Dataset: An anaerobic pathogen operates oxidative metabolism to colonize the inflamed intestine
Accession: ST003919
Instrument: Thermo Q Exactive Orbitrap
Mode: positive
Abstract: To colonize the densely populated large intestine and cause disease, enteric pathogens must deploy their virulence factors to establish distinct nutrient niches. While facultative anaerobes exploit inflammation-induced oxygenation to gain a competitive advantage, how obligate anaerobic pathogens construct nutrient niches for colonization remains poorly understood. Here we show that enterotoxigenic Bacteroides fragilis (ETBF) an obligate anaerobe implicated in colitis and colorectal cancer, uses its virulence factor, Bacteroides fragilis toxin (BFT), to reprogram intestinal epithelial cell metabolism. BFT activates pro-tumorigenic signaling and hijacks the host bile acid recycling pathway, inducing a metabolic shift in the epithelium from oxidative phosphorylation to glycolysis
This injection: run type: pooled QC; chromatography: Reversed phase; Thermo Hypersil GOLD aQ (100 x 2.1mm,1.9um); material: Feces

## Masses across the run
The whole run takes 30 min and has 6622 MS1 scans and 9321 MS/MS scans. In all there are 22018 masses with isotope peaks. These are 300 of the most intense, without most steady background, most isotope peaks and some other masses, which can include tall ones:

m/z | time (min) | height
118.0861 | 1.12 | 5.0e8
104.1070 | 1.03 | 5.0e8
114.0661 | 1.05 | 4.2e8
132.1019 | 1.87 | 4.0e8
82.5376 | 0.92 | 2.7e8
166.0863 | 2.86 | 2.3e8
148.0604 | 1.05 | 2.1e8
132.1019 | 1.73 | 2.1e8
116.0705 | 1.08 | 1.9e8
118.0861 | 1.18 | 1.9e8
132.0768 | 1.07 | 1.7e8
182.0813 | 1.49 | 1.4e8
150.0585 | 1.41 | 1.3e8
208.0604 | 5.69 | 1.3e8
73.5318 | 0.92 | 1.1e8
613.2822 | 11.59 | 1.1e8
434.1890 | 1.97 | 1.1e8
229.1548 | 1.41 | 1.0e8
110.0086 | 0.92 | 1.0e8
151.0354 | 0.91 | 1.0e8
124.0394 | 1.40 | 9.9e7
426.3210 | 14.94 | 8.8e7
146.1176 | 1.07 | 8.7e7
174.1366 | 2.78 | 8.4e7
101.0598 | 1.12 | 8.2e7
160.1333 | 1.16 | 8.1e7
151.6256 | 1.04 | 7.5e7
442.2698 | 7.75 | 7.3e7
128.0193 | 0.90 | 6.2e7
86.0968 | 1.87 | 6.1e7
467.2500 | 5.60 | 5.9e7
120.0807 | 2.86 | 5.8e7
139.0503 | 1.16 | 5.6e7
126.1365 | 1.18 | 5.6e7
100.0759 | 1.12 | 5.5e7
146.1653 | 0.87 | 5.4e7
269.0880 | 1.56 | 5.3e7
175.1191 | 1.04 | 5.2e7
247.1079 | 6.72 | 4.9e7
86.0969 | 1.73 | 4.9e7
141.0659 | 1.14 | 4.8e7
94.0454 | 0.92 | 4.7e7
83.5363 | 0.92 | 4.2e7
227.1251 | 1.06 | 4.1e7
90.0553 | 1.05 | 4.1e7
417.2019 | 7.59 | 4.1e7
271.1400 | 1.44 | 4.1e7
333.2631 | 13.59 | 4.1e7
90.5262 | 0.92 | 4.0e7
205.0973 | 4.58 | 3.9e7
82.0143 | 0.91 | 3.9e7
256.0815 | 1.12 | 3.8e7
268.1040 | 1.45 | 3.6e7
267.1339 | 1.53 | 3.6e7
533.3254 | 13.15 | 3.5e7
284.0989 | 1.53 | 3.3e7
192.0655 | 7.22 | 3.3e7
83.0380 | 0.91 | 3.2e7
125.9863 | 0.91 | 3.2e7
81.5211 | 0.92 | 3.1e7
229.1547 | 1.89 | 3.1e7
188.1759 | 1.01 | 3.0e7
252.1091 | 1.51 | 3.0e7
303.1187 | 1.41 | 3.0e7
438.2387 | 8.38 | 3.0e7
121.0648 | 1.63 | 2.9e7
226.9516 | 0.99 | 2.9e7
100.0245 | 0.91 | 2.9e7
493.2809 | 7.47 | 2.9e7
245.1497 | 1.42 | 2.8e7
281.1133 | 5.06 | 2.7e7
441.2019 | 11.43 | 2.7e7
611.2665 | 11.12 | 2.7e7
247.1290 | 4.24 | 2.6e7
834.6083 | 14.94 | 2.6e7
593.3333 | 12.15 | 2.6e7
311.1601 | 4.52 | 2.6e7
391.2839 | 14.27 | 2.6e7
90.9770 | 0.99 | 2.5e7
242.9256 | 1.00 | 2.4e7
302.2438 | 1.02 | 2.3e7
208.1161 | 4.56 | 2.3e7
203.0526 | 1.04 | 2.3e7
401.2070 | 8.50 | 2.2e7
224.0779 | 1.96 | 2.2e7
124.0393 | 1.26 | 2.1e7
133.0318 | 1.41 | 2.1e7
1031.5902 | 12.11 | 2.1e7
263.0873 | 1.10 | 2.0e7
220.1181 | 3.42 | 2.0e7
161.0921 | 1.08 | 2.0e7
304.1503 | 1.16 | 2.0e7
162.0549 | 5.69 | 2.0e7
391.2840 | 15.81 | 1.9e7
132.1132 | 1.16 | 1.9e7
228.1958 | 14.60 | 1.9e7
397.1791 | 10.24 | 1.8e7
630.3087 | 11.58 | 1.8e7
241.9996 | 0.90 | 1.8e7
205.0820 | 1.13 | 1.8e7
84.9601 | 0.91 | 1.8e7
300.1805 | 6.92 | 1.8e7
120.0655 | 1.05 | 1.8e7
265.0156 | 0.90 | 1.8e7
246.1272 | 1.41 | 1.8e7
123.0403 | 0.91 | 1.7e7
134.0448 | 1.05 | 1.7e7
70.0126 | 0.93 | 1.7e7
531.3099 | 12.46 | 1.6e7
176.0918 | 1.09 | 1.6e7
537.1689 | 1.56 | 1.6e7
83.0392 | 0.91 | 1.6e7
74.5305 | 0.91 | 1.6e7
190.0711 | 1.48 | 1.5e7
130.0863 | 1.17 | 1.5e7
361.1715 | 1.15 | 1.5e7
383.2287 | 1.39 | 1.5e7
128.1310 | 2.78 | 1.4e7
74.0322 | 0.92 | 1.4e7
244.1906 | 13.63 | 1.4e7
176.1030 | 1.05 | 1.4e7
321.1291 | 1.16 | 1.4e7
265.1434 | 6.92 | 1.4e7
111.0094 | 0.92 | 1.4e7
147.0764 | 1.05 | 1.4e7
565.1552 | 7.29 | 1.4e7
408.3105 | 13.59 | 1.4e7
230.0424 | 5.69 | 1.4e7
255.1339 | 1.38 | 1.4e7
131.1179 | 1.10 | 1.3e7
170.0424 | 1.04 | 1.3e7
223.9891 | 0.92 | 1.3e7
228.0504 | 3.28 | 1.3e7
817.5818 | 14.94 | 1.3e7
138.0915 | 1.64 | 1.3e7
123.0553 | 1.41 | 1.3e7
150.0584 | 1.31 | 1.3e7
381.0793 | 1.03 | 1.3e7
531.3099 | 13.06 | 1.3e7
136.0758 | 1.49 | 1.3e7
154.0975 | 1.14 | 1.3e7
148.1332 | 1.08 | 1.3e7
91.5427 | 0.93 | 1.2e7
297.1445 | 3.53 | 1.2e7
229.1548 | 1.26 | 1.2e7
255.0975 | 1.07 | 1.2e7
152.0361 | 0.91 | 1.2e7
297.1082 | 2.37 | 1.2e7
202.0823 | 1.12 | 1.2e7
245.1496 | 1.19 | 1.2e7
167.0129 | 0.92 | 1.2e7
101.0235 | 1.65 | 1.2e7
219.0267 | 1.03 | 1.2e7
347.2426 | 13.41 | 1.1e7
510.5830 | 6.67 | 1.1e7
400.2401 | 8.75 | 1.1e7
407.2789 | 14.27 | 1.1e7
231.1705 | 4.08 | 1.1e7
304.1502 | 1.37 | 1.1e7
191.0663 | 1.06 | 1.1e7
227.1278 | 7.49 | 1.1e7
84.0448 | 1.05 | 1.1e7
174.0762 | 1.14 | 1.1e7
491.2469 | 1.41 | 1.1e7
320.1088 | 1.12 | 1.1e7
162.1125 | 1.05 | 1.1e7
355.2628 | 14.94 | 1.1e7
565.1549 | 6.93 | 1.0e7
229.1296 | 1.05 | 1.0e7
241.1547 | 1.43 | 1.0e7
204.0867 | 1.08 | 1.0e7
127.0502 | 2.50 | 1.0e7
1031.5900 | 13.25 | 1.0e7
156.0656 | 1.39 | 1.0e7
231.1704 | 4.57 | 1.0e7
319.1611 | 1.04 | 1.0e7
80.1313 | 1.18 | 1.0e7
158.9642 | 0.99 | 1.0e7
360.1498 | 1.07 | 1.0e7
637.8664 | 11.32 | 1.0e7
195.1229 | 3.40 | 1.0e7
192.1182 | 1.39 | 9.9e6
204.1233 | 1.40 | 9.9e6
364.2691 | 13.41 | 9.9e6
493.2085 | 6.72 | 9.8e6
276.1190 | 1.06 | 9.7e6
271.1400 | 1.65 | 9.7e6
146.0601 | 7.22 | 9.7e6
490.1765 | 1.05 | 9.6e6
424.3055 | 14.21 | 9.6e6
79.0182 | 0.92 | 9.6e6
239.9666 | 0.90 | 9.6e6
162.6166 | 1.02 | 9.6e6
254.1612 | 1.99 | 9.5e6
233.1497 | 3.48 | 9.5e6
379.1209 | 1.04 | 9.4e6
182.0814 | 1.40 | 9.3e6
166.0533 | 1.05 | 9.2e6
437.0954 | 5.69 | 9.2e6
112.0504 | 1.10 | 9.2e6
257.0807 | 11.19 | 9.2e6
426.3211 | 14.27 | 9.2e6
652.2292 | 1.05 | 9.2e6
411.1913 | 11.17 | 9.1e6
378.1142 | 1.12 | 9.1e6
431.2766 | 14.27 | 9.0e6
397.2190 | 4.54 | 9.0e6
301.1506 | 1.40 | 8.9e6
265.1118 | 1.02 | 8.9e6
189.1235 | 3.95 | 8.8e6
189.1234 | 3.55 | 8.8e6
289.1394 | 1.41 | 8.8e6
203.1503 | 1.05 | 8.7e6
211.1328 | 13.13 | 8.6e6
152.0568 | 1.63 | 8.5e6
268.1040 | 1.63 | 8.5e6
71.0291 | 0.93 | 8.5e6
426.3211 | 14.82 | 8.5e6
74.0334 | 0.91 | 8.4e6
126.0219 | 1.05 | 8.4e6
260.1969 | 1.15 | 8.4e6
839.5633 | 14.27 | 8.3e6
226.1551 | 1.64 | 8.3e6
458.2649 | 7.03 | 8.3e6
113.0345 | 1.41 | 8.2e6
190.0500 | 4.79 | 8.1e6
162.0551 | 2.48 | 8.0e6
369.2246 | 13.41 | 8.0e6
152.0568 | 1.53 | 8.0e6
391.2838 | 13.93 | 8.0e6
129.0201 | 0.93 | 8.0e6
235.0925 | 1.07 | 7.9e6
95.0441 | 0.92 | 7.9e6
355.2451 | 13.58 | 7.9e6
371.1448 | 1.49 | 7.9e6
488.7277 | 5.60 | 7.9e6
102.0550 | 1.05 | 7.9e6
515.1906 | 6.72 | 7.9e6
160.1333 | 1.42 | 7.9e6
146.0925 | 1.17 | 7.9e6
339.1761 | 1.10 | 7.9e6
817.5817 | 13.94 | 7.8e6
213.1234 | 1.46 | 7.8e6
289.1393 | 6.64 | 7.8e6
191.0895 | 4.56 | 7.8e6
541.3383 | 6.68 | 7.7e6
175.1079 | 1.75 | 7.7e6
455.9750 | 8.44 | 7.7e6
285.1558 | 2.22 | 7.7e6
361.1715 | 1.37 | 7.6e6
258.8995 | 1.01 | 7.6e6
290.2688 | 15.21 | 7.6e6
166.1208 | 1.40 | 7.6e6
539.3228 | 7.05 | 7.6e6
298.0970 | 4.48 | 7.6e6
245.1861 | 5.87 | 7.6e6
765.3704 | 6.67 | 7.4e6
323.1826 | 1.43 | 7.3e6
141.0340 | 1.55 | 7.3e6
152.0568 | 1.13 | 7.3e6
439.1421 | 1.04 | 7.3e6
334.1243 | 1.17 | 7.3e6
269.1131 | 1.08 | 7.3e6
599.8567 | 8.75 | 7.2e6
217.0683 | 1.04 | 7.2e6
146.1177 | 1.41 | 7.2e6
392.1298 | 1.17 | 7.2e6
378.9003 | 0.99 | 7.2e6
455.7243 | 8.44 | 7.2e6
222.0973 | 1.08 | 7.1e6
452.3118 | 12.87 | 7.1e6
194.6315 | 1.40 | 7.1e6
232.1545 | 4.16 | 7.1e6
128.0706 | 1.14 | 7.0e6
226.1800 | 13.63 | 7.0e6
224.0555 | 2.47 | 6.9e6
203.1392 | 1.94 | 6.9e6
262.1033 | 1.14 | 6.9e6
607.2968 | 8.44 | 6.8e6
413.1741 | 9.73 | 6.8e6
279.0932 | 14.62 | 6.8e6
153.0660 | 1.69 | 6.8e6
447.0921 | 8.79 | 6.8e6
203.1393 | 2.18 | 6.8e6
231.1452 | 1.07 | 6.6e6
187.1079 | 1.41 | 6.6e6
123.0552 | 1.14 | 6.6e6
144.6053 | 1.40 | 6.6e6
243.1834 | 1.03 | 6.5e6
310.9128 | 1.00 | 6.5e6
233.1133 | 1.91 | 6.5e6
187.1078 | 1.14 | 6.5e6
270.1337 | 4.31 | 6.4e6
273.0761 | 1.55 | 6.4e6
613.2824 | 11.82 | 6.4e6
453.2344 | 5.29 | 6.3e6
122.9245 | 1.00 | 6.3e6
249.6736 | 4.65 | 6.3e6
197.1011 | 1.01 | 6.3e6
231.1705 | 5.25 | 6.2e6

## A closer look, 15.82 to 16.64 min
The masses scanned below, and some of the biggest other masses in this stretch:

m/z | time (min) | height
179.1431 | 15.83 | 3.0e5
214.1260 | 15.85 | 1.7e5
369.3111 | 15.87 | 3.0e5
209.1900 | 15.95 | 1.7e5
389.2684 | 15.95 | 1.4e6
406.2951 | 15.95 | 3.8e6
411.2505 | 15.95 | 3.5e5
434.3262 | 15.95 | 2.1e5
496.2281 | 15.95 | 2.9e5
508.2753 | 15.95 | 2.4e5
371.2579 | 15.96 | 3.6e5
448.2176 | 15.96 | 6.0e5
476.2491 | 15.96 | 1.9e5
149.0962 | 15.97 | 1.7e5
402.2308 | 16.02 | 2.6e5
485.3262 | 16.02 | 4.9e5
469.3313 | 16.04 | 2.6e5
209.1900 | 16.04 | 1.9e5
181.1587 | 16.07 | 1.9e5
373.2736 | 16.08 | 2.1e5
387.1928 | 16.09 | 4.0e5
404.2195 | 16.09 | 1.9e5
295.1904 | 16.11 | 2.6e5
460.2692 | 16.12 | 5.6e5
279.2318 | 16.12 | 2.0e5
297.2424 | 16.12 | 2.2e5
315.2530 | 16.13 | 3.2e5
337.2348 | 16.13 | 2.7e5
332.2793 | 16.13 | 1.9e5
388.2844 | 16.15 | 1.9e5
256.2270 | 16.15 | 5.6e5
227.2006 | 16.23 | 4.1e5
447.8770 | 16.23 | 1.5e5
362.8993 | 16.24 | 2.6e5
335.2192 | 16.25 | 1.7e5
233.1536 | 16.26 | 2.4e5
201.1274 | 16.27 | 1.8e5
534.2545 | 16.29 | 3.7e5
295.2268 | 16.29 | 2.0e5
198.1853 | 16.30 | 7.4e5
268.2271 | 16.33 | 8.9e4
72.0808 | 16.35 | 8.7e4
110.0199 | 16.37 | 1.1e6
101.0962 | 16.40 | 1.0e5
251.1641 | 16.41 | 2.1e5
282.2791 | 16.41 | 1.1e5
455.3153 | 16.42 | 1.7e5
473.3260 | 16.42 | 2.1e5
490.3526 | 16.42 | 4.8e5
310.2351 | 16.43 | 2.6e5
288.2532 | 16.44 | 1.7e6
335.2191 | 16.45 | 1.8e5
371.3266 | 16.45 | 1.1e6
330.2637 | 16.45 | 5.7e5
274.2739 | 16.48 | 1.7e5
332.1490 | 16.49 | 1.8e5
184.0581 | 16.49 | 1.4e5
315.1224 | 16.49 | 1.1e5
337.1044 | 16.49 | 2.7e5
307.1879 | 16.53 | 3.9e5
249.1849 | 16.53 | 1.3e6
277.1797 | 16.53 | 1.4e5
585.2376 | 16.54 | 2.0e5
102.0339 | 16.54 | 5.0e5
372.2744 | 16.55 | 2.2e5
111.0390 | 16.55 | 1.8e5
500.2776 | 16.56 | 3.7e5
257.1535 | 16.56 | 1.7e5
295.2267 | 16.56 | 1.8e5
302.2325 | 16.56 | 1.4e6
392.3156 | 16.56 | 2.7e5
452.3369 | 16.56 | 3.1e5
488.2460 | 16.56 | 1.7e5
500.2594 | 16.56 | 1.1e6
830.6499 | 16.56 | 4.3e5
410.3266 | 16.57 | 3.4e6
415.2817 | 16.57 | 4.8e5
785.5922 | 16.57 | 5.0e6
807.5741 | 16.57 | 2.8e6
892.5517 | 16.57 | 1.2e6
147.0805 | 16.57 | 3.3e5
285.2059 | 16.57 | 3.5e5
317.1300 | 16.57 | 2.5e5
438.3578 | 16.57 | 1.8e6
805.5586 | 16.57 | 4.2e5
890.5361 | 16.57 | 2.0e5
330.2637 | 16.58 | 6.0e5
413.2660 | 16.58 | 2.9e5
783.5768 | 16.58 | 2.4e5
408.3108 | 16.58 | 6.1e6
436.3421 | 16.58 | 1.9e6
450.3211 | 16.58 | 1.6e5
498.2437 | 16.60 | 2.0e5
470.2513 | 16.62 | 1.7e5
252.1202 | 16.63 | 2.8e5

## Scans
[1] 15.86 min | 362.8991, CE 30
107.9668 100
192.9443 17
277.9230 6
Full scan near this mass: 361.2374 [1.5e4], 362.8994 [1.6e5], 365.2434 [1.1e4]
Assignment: Probably not a sample metabolite as such: salt cluster ion, N4O12Na5+. Confidence 0.97.

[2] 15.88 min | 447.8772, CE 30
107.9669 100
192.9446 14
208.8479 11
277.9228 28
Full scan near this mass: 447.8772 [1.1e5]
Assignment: Probably not a sample metabolite as such: salt cluster ion, N5O15Na6+. Confidence 0.84.

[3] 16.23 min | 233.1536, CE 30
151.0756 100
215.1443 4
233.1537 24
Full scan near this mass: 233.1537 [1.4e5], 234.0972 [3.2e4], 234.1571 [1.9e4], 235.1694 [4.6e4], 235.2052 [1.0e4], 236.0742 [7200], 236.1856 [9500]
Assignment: Composition C15H21O2+; not identified further. Confidence 0.99.

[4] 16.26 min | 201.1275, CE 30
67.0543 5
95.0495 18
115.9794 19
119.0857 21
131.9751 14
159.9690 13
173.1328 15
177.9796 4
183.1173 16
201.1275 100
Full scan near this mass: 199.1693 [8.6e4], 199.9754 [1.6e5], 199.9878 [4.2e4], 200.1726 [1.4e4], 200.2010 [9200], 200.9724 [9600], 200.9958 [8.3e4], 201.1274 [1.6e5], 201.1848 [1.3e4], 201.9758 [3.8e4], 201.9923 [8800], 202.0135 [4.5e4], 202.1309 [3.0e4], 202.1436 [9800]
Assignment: Assigned product ions: 183.1173 C14H15+, 119.0857 C9H11+, 95.0495 C6H7O+. Composition C14H17O+; not identified further. Confidence 0.97. Likely class: Benzene and substituted derivatives.

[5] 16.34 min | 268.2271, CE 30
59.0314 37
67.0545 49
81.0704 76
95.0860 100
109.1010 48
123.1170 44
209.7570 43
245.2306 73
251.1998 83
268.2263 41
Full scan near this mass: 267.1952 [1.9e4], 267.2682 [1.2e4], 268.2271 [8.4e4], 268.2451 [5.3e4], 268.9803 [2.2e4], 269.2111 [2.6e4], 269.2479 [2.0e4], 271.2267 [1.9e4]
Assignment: Fragments: 251.1998 C16H27O2+, 95.0860 C7H11+, 81.0704 C6H9+. Composition C16H30NO2+; not identified further. Confidence 0.99.

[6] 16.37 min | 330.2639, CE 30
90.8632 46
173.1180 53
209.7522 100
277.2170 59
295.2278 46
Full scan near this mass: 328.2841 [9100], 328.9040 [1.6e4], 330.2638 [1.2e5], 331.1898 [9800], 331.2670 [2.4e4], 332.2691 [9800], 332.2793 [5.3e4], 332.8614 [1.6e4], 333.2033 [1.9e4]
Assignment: Assigned ions: 295.2278 C18H31O3+, 277.2170 C18H29O2+, 173.1180 C9H17O3+. Composition C18H36NO4+; not identified further. Confidence 0.96.
Possible structures for C18H32O4 [M+NH4]+ (probability):
- Pseudohygrophorone B(12), CCCCCCCCCCCCC1(O)C(O)C=CC(=O)C1O: 6%
- 6,7-dioxooctadecanoic acid, CCCCCCCCCCCC(=O)C(=O)CCCCC(=O)O: 4%
- Peniciginseng B, CCCCCC(O)C1CC=CC(CCCCCCC(=O)O)O1: 3%
- other: 87%

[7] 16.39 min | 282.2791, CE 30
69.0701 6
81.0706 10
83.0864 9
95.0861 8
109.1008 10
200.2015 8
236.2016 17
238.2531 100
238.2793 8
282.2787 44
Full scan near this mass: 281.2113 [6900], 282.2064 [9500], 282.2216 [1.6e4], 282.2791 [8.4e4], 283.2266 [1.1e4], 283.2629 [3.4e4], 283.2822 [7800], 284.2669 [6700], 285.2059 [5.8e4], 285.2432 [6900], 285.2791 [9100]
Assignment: Assigned product ions: 238.2531 C16H32N+, 200.2015 C12H26NO+, 109.1008 C8H13+, 95.0861 C7H11+, 83.0864 C6H11+, 81.0706 C6H9+. Composition C18H36NO+; not identified further. Confidence 1.00.

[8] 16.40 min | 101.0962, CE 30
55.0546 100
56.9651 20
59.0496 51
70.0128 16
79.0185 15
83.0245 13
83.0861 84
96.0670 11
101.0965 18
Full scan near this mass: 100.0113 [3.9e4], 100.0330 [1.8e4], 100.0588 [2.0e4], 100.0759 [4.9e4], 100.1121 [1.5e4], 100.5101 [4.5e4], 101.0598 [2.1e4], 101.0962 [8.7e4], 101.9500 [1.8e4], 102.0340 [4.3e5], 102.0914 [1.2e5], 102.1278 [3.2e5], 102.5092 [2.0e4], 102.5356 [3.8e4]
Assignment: Assigned ions: 83.0861 C6H11+, 59.0496 C3H7O+, 55.0546 C4H7+. Likely formula C6H12O ([M+H]+, ion C6H13O+). Confidence 0.71.

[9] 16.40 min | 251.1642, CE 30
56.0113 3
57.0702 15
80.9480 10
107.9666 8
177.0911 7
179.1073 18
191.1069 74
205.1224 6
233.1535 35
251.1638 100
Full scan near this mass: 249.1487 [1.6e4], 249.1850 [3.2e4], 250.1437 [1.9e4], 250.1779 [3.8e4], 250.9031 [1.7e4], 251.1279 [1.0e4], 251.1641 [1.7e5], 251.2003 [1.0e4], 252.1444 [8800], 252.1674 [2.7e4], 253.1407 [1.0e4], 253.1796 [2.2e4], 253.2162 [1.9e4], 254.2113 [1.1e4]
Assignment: Composition C15H23O3+; not identified further. Confidence 1.00.

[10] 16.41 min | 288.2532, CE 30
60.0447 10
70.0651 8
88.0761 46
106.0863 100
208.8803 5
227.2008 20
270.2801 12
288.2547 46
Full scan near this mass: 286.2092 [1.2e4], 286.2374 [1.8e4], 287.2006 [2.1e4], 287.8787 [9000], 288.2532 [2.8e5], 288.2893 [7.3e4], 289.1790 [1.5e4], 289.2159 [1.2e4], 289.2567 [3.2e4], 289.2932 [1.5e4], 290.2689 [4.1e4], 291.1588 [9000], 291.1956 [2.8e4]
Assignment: Fragments: 227.2008 C14H27O2+, 106.0863 C4H12NO2+, 88.0761 C4H10NO+, 70.0651 C4H8N+. Lauryl diethanolamide, C16H33NO3, [M+H]+, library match (level 2). SMILES C(CO)N(CCO)C(=O)CCCCCCCCCCC Chain, branch and double-bond positions are not determined. (Lipids and lipid-like molecules / Fatty Acyls)

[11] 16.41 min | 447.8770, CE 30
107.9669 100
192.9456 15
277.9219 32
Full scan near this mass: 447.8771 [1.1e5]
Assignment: Probably not a sample metabolite as such: salt cluster ion, N5O15Na6+. Confidence 0.84.

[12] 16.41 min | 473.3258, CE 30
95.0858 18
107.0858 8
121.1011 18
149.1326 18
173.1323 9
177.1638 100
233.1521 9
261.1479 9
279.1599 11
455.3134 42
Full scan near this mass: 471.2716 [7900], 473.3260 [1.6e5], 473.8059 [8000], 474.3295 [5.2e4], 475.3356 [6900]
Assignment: Assigned product ions: 177.1638 C13H21+, 121.1011 C9H13+, 95.0858 C7H11+. Composition C29H45O5+; not identified further. Confidence 0.98. Likely class: Prenol lipids.

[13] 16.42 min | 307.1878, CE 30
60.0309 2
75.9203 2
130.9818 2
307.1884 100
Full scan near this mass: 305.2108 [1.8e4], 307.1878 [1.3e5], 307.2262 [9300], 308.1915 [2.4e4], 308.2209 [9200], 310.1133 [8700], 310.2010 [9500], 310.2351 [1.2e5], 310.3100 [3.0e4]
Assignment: Best ion formula, uncertain: C16H28NaO4+. This scan alone may not settle the call.

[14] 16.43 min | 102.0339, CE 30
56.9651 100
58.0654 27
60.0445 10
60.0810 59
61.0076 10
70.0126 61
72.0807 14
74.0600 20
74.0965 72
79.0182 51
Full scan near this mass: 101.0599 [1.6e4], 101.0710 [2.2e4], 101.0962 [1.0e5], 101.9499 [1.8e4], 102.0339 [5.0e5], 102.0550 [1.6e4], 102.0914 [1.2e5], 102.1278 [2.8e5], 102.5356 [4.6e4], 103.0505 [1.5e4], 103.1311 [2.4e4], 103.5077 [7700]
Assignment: No confident match or formula.

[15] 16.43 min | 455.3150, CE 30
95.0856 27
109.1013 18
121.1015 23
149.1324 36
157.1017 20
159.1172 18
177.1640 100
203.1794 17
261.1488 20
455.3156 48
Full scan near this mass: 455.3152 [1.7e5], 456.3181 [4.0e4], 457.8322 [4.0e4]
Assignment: Comes out with scan 12, and the two masses fit one molecule, C29H44O5, as [M+H]+ there and [M+H-H2O]+ here. That would make the ion C29H43O4+.

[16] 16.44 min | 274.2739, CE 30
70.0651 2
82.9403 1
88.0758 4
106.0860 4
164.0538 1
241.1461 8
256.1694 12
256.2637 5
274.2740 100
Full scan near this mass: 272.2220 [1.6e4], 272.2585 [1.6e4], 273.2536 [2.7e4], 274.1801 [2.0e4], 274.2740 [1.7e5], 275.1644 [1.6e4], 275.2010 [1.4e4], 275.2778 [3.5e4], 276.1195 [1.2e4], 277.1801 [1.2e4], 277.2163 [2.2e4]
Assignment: Composition C16H36NO2+; not identified further.

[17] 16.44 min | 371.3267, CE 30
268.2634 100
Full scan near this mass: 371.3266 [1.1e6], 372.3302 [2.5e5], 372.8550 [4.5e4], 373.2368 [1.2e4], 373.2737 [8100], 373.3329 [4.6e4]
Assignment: Composition C21H43N2O3+; not identified further. Confidence 1.00. Likely class: Carboxylic acids and derivatives.

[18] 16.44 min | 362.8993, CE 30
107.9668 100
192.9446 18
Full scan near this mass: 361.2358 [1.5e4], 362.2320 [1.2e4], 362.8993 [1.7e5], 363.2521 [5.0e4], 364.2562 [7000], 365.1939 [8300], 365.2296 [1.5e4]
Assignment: Probably not a sample metabolite as such: salt cluster ion, N4O12Na5+. Confidence 0.97.

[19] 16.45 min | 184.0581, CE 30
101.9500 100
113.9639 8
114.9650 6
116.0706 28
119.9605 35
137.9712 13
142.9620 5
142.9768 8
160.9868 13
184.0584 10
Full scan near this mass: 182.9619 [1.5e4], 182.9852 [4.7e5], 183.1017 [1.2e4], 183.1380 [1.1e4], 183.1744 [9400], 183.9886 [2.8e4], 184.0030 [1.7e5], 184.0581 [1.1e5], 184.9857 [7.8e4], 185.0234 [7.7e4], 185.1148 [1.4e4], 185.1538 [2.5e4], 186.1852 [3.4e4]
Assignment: Likely inorganic or metal-containing ion. Confidence 0.80. The spectrum may be mixed.

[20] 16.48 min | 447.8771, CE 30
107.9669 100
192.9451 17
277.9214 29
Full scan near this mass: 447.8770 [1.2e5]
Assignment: Probably not a sample metabolite as such: salt cluster ion, N5O15Na6+. Confidence 0.84.

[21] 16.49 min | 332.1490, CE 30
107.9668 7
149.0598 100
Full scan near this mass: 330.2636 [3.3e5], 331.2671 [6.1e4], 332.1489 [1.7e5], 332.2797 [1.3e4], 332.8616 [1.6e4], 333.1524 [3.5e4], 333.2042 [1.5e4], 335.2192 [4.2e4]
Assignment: Composition C18H22NO5+; not identified further. Confidence 0.95.

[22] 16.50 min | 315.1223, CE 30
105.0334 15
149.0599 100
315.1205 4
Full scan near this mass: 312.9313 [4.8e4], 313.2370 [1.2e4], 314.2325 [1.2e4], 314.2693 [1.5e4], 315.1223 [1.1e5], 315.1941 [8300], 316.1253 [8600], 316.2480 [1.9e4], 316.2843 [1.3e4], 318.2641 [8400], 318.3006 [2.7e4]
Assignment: Elutes with scan 21, and together they fit one molecule, C18H18O5, as [M+NH4]+ there and [M+H]+ here. [M+H]+ of C18H18O5, probably Diethylene glycol dibenzoate, O=C(OCCOCCOC(=O)c1ccccc1)c1ccccc1. Confidence 0.84. Likely class: Benzene and substituted derivatives.
Possible structures for C18H18O5 [M+H]+ (probability):
- Diethylene glycol dibenzoate, O=C(OCCOCCOC(=O)c1ccccc1)c1ccccc1: 84%
- other: 16%

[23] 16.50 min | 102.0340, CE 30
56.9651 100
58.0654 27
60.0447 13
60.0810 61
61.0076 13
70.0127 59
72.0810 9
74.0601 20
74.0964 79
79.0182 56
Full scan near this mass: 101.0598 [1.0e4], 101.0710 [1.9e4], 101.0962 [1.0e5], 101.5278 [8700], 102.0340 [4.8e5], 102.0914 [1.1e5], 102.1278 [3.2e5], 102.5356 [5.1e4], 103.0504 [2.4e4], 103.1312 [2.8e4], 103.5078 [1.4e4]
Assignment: Unassigned. The spectrum may be mixed.

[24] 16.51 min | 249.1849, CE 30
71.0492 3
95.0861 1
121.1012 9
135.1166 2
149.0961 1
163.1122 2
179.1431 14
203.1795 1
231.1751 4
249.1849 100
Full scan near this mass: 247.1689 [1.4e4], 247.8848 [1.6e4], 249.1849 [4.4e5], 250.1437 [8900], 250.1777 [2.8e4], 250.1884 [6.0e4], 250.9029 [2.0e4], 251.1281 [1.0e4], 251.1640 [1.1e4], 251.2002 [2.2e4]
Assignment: Assigned ions: 179.1431 C12H19O+, 121.1012 C9H13+. Composition C16H25O2+; not identified further. Confidence 0.99.

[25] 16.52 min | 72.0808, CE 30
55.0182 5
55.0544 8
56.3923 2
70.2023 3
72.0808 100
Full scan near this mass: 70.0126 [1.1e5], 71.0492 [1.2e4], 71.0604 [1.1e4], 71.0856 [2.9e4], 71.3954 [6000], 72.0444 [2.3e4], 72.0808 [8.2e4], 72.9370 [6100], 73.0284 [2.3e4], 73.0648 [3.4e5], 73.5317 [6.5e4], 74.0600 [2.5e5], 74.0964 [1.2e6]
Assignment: Composition C4H10N+; not identified further.

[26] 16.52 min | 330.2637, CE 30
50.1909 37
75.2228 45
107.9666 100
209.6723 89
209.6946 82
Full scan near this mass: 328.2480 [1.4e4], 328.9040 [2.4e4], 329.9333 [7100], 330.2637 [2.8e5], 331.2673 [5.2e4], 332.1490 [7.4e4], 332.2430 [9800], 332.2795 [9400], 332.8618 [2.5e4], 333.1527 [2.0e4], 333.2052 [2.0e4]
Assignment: Composition C18H36NO4+; not identified further. This scan alone may not settle the call. Much of the strong signal is not assigned to this ion.

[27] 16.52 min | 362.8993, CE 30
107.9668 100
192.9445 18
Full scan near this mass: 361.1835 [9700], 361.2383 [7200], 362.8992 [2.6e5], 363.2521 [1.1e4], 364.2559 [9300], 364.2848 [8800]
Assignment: Probably not a sample metabolite as such: salt cluster ion, N4O12Na5+. Confidence 0.97.

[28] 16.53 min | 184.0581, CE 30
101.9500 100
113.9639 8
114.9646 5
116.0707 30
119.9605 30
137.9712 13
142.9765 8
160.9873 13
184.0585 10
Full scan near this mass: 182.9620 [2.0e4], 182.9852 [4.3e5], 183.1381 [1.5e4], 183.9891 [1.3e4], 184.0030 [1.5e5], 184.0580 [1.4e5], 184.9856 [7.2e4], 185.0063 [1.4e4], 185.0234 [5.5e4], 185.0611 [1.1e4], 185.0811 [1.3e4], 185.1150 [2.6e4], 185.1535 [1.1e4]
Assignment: Likely inorganic or metal-containing ion. Confidence 0.80. The spectrum may be mixed.

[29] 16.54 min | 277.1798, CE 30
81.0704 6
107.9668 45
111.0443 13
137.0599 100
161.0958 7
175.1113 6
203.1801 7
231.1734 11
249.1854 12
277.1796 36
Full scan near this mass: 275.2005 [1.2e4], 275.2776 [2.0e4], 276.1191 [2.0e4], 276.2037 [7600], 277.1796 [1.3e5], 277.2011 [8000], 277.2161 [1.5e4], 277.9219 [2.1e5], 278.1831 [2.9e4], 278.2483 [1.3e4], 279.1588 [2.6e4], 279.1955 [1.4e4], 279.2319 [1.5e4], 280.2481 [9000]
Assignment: Assigned product ions: 249.1854 C16H25O2+, 137.0599 C8H9O2+, 111.0443 C6H7O2+. Composition C17H25O3+; not identified further. Confidence 1.00.

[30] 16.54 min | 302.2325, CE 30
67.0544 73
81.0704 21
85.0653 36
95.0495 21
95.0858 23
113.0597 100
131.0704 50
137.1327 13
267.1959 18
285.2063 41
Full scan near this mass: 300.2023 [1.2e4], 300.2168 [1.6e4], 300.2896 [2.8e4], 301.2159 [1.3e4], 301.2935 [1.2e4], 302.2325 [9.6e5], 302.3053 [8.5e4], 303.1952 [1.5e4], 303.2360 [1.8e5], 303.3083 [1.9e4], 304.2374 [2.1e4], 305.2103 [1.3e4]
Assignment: Comes out with scan 13, and the two masses fit one molecule, C16H28O4, as [M+Na]+ there and [M+NH4]+ here. That would make the ion C16H32NO4+.

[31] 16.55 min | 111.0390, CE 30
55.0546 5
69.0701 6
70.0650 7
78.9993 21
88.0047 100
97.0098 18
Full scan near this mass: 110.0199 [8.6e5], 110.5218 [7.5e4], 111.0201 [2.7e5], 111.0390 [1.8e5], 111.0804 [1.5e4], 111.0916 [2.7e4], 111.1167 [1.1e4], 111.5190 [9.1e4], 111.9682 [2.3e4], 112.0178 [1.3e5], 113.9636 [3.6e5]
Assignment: Not annotated. The spectrum may be mixed.

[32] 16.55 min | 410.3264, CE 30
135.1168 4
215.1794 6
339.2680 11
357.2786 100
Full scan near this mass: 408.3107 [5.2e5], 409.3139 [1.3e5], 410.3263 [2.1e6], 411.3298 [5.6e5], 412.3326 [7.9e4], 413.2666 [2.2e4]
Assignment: Peaks explained: 357.2786 C24H37O2+, 339.2680 C24H35O+, 215.1794 C16H23+, 135.1168 C10H15+. ChenoDeoxyCholic acid, CC(CCC(=O)O)C1CCC2C3C(O)CC4CC(O)CCC4(C)C3CCC12C or a close isomer (C24H40O4, [M+NH4]+). Confidence 0.94. Likely class: Steroids and steroid derivatives.

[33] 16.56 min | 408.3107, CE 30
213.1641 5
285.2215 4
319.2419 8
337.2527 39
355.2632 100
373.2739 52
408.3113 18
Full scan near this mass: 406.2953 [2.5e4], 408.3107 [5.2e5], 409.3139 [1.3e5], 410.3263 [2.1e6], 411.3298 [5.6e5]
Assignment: Fragments: 373.2739 C24H37O3+, 355.2632 C24H35O2+, 337.2527 C24H33O+, 319.2419 C24H31+. Composition C24H42NO4+; not identified further. Confidence 1.00. Likely class: Steroids and steroid derivatives.

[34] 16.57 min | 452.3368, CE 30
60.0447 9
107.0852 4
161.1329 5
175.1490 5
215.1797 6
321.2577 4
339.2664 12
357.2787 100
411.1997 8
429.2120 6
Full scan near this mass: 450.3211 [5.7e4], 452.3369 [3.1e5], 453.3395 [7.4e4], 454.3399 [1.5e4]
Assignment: Fragments: 357.2787 C24H37O2+, 321.2577 C24H33+, 215.1797 C16H23+, 175.1490 C13H19+, 161.1329 C12H17+, 107.0852 C8H11+. Best ion formula, uncertain: C26H46NO5+. Confidence 0.80.
Possible structures for C26H42O5 [M+NH4]+ (probability):
- CC(=O)OC1CCC2(C)C(CCC3C2CC(O)C2(C)C(C(C)CCC(=O)O)CCC32)C1: 25%
- CC(=O)OC1CC2CC(O)CCC2(C)C2CCC3(C)C(C(C)CCC(=O)O)CCC3C12: 13%
- CC(=O)OC1CCC2(C)C(C1)CC(O)C1C2CCC2(C)C(C(C)CCC(=O)O)CCC12: 13%
- CC(=O)OC1CCC2(C)C3CCC4(C)C(C(C)CCC(=O)O)CCC4C3CCC2(O)C1: 5%
- CC(=O)OC1CC2C(CCC3CC(O)CCC32C)C2CCC(C(C)CCC(=O)O)C12C: 5%
- other: 39%

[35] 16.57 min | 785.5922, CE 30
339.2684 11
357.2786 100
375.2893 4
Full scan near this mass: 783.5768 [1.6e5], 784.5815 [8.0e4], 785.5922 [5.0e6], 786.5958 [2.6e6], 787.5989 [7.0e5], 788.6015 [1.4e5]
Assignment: Elutes with scan 32, and the two masses fit one molecule, C24H40O4, as [M+NH4]+ there and [2M+H]+ here. The ion is then C48H81O8+.

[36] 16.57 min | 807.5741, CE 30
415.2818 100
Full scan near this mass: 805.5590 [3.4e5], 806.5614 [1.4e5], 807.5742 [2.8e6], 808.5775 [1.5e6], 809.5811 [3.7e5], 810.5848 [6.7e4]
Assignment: Comes out with scan 32, and the two masses fit one molecule, C24H40O4, as [M+NH4]+ there and [2M+Na]+ here. That would make the ion C48H80NaO8+.

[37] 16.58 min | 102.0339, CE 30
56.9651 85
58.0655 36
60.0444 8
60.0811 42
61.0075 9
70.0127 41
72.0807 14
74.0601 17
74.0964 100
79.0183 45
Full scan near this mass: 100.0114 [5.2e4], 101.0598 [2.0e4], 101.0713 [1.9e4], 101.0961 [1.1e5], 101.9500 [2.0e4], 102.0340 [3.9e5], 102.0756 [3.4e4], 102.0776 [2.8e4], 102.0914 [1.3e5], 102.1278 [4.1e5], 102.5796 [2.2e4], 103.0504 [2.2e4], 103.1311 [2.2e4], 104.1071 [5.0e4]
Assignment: No annotation. The spectrum may be mixed.

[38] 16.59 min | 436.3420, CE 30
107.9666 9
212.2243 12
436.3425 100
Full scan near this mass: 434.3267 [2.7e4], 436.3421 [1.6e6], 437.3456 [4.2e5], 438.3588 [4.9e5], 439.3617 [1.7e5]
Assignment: Best ion formula, uncertain: C26H46NO4+. This scan alone may not settle the call.

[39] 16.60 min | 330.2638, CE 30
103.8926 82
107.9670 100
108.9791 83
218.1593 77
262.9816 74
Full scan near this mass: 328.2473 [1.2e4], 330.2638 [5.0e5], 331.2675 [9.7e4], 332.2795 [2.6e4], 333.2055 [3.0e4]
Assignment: Best ion formula, uncertain: C18H36NO4+. Much of the strong signal is not assigned to this ion.

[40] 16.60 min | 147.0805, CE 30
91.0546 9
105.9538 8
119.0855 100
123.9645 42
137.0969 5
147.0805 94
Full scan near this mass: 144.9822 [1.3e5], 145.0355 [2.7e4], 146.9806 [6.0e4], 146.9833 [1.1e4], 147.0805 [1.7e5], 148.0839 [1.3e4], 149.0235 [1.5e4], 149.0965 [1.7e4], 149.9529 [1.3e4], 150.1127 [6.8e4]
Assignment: Fragment formulas: 119.0855 C9H11+, 91.0546 C7H7+. Composition C10H11O+; not identified further. Confidence 1.00. Likely class: Benzene and substituted derivatives.

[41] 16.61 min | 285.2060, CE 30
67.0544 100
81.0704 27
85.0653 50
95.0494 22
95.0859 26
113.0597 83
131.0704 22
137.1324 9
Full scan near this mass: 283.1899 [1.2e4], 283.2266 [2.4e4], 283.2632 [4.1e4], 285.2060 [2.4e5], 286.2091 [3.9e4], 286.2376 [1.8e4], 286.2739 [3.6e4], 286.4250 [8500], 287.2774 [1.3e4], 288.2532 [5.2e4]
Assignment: Appears at about the same time as scan 13, and the two masses fit one molecule, C16H28O4, as [M+Na]+ there and [M+H]+ here. So this ion is probably C16H29O4+.

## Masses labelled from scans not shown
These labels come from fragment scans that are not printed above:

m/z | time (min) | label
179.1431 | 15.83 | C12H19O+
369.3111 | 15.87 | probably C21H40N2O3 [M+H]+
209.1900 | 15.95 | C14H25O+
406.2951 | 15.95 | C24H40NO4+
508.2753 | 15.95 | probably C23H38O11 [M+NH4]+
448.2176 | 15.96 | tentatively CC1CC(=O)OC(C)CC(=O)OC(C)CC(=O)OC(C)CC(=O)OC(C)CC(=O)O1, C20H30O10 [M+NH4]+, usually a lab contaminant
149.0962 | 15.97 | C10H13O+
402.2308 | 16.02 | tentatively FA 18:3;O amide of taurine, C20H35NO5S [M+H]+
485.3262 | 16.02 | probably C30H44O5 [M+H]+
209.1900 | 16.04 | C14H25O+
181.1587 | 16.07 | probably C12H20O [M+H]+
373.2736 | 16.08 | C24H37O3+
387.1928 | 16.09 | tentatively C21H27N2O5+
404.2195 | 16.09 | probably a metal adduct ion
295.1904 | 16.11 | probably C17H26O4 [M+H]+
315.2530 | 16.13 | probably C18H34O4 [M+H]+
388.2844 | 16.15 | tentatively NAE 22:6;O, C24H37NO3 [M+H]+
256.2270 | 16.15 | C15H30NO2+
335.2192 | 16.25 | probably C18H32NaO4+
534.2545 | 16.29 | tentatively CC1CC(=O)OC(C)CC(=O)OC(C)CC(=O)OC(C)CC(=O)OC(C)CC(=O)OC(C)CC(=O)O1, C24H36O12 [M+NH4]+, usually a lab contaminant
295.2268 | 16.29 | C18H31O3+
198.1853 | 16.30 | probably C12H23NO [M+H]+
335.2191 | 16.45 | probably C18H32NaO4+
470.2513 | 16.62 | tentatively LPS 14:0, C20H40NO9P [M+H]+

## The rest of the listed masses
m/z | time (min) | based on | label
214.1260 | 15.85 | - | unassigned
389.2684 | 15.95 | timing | probably [M+H]+ of the molecule that gives 406.2951 (C24H36O4)
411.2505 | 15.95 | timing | probably [M+Na]+ of the molecule that gives 406.2951 (C24H36O4)
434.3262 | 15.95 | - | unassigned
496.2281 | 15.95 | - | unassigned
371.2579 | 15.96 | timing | probably [M+H-H2O]+ of the molecule that gives 406.2951 (C24H36O4)
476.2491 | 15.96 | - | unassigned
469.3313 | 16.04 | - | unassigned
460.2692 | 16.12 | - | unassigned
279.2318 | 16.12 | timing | probably [M+H-2H2O]+ of the molecule that gives 315.2530 (C18H34O4)
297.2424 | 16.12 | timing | probably [M+H-H2O]+ of the molecule that gives 315.2530 (C18H34O4)
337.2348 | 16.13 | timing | probably [M+Na]+ of the molecule that gives 315.2530 (C18H34O4)
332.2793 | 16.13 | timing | probably [M+NH4]+ of the molecule that gives 315.2530 (C18H34O4)
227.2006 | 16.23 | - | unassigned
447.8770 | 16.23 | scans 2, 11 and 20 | probably a salt cluster ion
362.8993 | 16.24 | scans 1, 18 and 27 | probably a salt cluster ion
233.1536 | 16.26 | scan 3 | C15H21O2+
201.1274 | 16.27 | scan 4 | C14H17O+
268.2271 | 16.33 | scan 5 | C16H30NO2+
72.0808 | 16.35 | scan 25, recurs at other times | probably C4H10N+ (perhaps background, or a peak's tail)
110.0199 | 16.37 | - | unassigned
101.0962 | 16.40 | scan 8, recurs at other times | probably C6H12O [M+H]+ (perhaps background, or a peak's tail)
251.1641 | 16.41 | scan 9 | C15H23O3+
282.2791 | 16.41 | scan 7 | C18H36NO+
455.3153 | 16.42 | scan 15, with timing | probably [M+H-H2O]+ of the molecule that gives 473.3260 (C29H44O5)
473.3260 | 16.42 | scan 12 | C29H45O5+, which with 490.3526 and 455.3153 fits [M+H]+ of C29H44O5
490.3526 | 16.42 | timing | probably [M+NH4]+ of the molecule that gives 473.3260 (C29H44O5)
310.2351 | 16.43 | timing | probably [M+Na]+ of the molecule that gives 288.2532 (putatively Lauryl diethanolamide or an isomer), usually a lab contaminant
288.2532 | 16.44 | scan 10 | putatively Lauryl diethanolamide or an isomer, C16H33NO3 [M+H]+, usually a lab contaminant
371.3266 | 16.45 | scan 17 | C21H43N2O3+
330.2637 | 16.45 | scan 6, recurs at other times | C18H36NO4+ (perhaps background, or a peak's tail)
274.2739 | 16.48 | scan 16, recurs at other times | probably C16H36NO2+ (perhaps background, or a peak's tail)
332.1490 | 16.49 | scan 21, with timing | probably [M+NH4]+ of the molecule that gives 315.1224 (likely Diethylene glycol dibenzoate), usually a lab contaminant
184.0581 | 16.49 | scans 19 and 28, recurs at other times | probably an inorganic or metal-containing ion (perhaps background, or a peak's tail)
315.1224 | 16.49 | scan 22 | likely Diethylene glycol dibenzoate, C18H18O5 [M+H]+, usually a lab contaminant
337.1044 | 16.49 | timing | probably [M+Na]+ of the molecule that gives 315.1224 (likely Diethylene glycol dibenzoate), usually a lab contaminant
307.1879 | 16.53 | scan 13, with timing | probably [M+Na]+ of the molecule that gives 302.2325 (C16H28O4)
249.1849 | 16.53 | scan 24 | C16H25O2+
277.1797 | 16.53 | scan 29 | C17H25O3+
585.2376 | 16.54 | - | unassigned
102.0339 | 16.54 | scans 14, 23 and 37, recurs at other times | unassigned (perhaps background, or a peak's tail)
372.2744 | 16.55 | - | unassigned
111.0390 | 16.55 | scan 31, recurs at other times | unassigned (perhaps background, or a peak's tail)
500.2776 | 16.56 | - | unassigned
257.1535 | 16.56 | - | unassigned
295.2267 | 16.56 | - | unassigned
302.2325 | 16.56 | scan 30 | C16H32NO4+, which with 285.2059 and 307.1879 fits [M+NH4]+ of C16H28O4
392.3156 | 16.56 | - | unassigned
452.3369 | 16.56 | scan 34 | tentatively C26H46NO5+
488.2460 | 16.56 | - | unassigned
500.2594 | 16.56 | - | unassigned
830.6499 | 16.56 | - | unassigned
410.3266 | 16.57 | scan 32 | ChenoDeoxyCholic acid or an isomer, C24H40O4 [M+NH4]+
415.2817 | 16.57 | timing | probably [M+Na]+ of the molecule that gives 410.3266 (ChenoDeoxyCholic acid or an isomer)
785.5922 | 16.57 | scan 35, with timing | probably [2M+H]+ of the molecule that gives 410.3266 (ChenoDeoxyCholic acid or an isomer)
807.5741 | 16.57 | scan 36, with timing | probably [2M+Na]+ of the molecule that gives 410.3266 (ChenoDeoxyCholic acid or an isomer)
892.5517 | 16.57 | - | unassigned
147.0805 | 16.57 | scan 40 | C10H11O+
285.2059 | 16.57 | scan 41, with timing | probably [M+H]+ of the molecule that gives 302.2325 (C16H28O4)
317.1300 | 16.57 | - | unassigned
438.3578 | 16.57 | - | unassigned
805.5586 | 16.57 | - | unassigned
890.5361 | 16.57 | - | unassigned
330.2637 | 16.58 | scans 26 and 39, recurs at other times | probably C18H36NO4+ (the spectrum may be mixed) (perhaps background, or a peak's tail)
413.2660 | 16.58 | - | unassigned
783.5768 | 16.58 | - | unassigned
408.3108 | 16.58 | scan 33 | C24H42NO4+
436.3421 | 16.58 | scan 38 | tentatively C26H46NO4+
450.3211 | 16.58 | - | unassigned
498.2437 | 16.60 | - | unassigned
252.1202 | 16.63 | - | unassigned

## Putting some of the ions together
- At 15.95 min, 4 masses probably come from one molecule, C24H36O4: 406.2951 [M+NH4]+, 389.2684 [M+H]+, 411.2505 [M+Na]+ and 371.2579 [M+H-H2O]+.
- At 16.13 min, 5 masses probably come from one molecule, C18H34O4: 315.2530 [M+H]+, 337.2348 [M+Na]+, 332.2793 [M+NH4]+, 297.2424 [M+H-H2O]+ and 279.2318 [M+H-2H2O]+.
- At 16.42 min, 3 masses probably come from one molecule, C29H44O5: 473.3260 [M+H]+, 490.3526 [M+NH4]+ and 455.3153 [M+H-H2O]+.
- At 16.44 min, 2 masses probably come from one molecule, putatively Lauryl diethanolamide or an isomer (C16H33NO3), usually a lab contaminant: 288.2532 [M+H]+ and 310.2351 [M+Na]+.
- At 16.49 min, 3 masses probably come from one molecule, likely Diethylene glycol dibenzoate (C18H18O5), usually a lab contaminant: 315.1224 [M+H]+, 337.1044 [M+Na]+ and 332.1490 [M+NH4]+.
- At 16.56 min, 3 masses probably come from one molecule, C16H28O4: 302.2325 [M+NH4]+, 285.2059 [M+H]+ and 307.1879 [M+Na]+.
- At 16.57 min, 4 masses probably come from one molecule, ChenoDeoxyCholic acid or an isomer (C24H40O4): 410.3266 [M+NH4]+, 415.2817 [M+Na]+, 785.5922 [2M+H]+ and 807.5741 [2M+Na]+.